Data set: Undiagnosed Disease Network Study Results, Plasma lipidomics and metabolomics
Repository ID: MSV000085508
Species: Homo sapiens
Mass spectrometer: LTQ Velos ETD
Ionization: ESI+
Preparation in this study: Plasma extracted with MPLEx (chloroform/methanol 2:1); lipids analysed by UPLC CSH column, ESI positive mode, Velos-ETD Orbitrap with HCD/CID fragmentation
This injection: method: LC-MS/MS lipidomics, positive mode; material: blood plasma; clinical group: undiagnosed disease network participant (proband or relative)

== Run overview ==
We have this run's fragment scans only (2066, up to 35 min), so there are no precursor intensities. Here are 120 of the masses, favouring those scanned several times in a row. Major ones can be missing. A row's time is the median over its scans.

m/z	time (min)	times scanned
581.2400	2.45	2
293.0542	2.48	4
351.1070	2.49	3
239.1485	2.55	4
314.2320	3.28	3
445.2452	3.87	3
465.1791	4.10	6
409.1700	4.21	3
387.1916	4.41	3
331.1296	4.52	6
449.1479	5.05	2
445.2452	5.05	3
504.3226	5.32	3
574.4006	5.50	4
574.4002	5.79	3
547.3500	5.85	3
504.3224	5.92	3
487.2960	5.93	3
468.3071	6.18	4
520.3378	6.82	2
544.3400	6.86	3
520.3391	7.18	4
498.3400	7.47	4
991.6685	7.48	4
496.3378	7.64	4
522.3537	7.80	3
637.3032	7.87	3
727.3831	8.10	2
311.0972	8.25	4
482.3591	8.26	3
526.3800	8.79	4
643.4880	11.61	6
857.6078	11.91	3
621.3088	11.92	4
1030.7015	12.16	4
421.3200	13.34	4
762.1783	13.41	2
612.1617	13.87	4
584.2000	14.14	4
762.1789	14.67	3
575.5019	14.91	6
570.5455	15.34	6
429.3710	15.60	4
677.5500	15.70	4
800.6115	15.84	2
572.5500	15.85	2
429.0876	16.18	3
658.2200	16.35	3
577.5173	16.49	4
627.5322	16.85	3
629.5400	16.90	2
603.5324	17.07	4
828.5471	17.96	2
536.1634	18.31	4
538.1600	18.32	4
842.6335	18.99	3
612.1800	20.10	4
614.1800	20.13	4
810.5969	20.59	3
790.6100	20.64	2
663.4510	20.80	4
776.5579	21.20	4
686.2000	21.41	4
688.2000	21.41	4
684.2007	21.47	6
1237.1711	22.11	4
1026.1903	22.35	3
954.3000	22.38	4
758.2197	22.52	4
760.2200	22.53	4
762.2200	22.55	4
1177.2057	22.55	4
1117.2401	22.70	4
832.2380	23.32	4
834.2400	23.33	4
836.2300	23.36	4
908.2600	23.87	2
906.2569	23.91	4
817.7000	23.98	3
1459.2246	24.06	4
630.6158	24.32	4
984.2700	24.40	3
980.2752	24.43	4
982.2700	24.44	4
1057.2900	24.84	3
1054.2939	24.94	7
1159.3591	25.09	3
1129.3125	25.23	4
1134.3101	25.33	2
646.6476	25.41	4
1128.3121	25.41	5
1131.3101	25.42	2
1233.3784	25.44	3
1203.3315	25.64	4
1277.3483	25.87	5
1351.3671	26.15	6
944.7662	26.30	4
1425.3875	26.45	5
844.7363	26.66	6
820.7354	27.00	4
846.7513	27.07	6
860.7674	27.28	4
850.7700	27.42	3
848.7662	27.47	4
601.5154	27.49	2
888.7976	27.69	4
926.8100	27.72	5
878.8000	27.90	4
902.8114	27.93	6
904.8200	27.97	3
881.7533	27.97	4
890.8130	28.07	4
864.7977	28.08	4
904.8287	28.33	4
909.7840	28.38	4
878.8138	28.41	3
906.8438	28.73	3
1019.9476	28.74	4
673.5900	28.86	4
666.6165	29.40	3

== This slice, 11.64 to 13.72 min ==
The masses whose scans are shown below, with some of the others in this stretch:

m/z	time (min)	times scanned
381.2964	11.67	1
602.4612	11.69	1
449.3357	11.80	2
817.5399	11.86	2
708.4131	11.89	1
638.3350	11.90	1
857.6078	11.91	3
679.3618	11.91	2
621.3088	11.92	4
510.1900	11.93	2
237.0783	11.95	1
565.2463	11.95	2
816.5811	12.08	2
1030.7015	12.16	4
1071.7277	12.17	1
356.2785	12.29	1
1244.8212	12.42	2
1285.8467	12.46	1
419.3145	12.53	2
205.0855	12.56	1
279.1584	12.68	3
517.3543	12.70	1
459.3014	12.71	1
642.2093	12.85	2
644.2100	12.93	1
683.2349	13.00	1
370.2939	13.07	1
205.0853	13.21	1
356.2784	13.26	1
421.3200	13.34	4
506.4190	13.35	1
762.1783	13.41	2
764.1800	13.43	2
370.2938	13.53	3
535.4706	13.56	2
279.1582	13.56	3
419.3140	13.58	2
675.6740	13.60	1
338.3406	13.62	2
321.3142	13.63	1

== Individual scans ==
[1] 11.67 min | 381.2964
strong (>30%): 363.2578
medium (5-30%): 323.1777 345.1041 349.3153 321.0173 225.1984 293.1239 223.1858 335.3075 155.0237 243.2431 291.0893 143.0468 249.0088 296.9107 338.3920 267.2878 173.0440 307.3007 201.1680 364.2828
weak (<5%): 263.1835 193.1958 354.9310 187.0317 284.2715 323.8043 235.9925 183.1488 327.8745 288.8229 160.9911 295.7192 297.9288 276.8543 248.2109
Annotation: Tentative composition C21H42NaO4+. Another ion of the same compound would help confirm this.

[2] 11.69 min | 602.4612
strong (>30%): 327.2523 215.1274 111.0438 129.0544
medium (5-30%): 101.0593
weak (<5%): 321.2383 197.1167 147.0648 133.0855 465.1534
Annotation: C33H64NO8+; most likely C33H60O8 as [M+NH4]+. No structure assigned.
Peak formulas, by exact mass:
  327.2523: C19H35O4+
  215.1274: C11H19O4+
  129.0544: C6H9O3+
  111.0438: C6H7O2+
  101.0593: C5H9O2+
Chance of each structure for C33H60O8 [M+NH4]+:
  CCCCC(CC)COC(=O)CCCCC(=O)OCC(C)(C)COC(=O)CCCCC(=O)OCC(CC)CCCC (in silico) (0.11)
  other (0.89)

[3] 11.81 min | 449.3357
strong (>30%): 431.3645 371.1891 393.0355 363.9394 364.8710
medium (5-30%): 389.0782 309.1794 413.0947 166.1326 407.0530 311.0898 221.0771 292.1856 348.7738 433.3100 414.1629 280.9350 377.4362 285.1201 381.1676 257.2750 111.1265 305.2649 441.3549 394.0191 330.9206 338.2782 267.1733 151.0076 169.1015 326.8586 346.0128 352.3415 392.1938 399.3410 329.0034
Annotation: Tentative composition C26H45N2O4+. This scan alone may not settle the call. Much of the strong signal is not assigned to this ion.

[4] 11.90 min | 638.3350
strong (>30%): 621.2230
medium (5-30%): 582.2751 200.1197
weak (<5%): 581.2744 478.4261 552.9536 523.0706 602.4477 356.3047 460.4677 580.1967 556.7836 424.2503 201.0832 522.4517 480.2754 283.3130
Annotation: Tentative composition C33H54NO7P2+. Another ion of the same compound would help confirm this. Much of the strong signal is not assigned to this ion.

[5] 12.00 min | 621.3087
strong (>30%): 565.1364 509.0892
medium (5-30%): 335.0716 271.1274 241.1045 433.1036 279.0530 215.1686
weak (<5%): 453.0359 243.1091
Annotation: The ion is C33H51O7P2+. This scan alone may not settle the call. Much of the strong signal is not assigned to this ion.

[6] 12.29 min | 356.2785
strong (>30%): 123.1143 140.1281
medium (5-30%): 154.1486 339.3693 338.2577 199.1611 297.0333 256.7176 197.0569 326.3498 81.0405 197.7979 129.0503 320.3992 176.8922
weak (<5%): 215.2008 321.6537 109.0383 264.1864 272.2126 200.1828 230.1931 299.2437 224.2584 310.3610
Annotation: Tentative composition C20H38NO4+. Much of the strong signal is not assigned to this ion.

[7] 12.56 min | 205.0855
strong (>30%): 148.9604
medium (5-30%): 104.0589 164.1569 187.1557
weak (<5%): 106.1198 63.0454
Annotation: Tentative composition C12H13O3+. This scan alone may not settle the call. Much of the strong signal is not assigned to this ion.

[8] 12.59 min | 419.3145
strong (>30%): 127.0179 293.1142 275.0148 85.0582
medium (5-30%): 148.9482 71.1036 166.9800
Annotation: C26H43O4+; most likely C26H42O4 as [M+H]+. No structure assigned. Much of the strong signal is not assigned to this ion.

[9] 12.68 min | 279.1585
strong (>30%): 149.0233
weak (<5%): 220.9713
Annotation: C16H23O4+; most likely C16H22O4 as [M+H]+. No structure assigned. Class: Benzene and substituted derivatives.
Peak formulas, by exact mass:
  149.0233: C8H5O3+ (C8H18O lost)
Chance of each structure for C16H22O4 [M+H]+:
  Dibutyl phthalate, CCCCOC(=O)c1ccccc1C(=O)OCCCC (0.29)
  Diisobutyl phthalate, CC(C)COC(=O)c1ccccc1C(=O)OCC(C)C (0.07)
  Octyl hydrogen phthalate, CCCCCCCCOC(=O)c1ccccc1C(=O)O (0.06)
  MEHP, CCCCC(CC)COC(=O)c1ccccc1C(=O)O (0.05)
  other (0.53)

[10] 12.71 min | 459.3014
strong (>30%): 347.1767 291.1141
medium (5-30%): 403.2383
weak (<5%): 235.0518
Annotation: Tentative composition C28H44O3P+. Class: Benzene and substituted derivatives.
Peak formulas, by exact mass:
  403.2383: C24H36O3P+ (C4H8 lost)
  347.1767: C20H28O3P+ (C8H16 lost)
  291.1141: C16H20O3P+ (C12H24 lost)
Chance of each structure for C28H43O3P [M+H]+:
  bis(2,4-ditert-butylphenyl) hydrogen phosphite, CC(C)(C)c1ccc(OP(O)Oc2ccc(C(C)(C)C)cc2C(C)(C)C)c(C(C)(C)C)c1 (0.45)
  other (0.55)

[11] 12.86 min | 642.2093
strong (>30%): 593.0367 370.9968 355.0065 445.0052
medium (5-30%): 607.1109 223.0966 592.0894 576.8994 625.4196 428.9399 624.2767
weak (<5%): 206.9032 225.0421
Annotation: Likely siloxane background ion. This scan alone may not settle the call.

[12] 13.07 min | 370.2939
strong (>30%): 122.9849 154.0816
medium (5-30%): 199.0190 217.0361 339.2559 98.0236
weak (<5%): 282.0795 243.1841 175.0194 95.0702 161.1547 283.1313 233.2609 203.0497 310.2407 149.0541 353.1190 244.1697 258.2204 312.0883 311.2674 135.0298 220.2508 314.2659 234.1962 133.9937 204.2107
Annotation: Tentative composition C21H40NO4+. Much of the strong signal is not assigned to this ion.

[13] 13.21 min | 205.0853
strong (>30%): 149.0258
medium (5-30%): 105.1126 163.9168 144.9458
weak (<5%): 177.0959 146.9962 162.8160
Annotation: Tentative composition C12H13O3+. This scan alone may not settle the call. Much of the strong signal is not assigned to this ion.

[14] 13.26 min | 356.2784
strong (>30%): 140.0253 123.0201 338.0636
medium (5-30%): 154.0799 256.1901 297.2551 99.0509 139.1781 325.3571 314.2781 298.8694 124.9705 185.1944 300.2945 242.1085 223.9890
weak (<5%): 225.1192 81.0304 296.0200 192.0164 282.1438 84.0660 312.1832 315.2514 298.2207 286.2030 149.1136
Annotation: Tentative composition C20H38NO4+.

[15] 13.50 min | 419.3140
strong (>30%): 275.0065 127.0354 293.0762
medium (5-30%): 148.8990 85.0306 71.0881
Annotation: Tentative composition C26H43O4+. Much of the strong signal is not assigned to this ion.

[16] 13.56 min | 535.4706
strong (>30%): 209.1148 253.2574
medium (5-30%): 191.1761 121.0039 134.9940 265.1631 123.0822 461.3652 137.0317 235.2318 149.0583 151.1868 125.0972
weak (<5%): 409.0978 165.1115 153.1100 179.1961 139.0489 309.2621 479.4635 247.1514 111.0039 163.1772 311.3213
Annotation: The ion is C34H63O4+. This scan alone may not settle the call. Much of the strong signal is not assigned to this ion.

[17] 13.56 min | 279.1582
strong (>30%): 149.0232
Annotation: C16H23O4+; most likely C16H22O4 as [M+H]+. No structure assigned. Class: Benzene and substituted derivatives.
Peak formulas, by exact mass:
  149.0232: C8H5O3+ (C8H18O lost)
Chance of each structure for C16H22O4 [M+H]+:
  Dibutyl phthalate, CCCCOC(=O)c1ccccc1C(=O)OCCCC (0.27)
  Octyl hydrogen phthalate, CCCCCCCCOC(=O)c1ccccc1C(=O)O (0.07)
  Diisobutyl phthalate, CC(C)COC(=O)c1ccccc1C(=O)OCC(C)C (0.06)
  other (0.60)

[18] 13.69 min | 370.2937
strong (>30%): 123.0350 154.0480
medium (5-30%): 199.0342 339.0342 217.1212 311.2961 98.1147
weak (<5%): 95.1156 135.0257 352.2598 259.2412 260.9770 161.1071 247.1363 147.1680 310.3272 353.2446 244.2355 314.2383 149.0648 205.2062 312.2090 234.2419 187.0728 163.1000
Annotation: Tentative composition C21H40NO4+. This scan alone may not settle the call. Much of the strong signal is not assigned to this ion.

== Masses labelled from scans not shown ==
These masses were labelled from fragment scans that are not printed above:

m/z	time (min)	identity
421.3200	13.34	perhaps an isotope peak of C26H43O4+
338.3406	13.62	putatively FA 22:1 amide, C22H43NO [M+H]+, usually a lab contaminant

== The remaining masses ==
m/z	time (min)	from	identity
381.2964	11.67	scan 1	tentatively C21H42NaO4+
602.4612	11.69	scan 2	probably C33H60O8 [M+NH4]+
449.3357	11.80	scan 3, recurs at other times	tentatively C26H45N2O4+ (the spectrum may be mixed) (perhaps background, or a peak's tail)
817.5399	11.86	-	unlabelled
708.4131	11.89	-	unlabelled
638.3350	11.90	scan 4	tentatively C33H54NO7P2+ (the spectrum may be mixed)
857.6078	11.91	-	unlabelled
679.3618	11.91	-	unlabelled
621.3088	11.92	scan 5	probably C33H51O7P2+ (the spectrum may be mixed)
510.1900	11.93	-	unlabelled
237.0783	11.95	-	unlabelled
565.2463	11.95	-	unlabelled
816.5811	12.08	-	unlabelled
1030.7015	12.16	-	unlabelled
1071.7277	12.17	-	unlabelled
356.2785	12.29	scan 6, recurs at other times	tentatively C20H38NO4+ (the spectrum may be mixed) (perhaps background, or a peak's tail)
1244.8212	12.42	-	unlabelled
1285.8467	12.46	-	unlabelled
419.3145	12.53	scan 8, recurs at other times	probably C26H42O4 [M+H]+ (the spectrum may be mixed) (perhaps background, or a peak's tail)
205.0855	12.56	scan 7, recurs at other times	tentatively C12H13O3+ (the spectrum may be mixed) (perhaps background, or a peak's tail)
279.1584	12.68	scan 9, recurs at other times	probably C16H22O4 [M+H]+ (perhaps background, or a peak's tail)
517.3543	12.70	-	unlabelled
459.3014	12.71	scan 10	tentatively C28H44O3P+
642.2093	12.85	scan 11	probably a siloxane background ion
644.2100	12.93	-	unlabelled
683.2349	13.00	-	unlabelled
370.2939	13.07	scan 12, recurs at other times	tentatively C21H40NO4+ (the spectrum may be mixed) (perhaps background, or a peak's tail)
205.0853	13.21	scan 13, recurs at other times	tentatively C12H13O3+ (the spectrum may be mixed) (perhaps background, or a peak's tail)
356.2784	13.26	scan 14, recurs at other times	tentatively C20H38NO4+ (perhaps background, or a peak's tail)
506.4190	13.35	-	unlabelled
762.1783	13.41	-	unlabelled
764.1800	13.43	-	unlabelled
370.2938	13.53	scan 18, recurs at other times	tentatively C21H40NO4+ (the spectrum may be mixed) (perhaps background, or a peak's tail)
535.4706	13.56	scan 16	probably C34H63O4+ (the spectrum may be mixed)
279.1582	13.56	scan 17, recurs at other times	probably C16H22O4 [M+H]+ (perhaps background, or a peak's tail)
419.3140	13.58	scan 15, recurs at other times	tentatively C26H43O4+ (the spectrum may be mixed) (perhaps background, or a peak's tail)
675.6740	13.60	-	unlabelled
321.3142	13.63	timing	probably [M+H-NH3]+ of the molecule that gives 338.3406 (putatively FA 22:1 amide), usually a lab contaminant

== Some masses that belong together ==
- At 13.62 min, 2 masses probably come from one molecule, putatively FA 22:1 amide (C22H43NO), usually a lab contaminant: 338.3406 [M+H]+ and 321.3142 [M+H-NH3]+.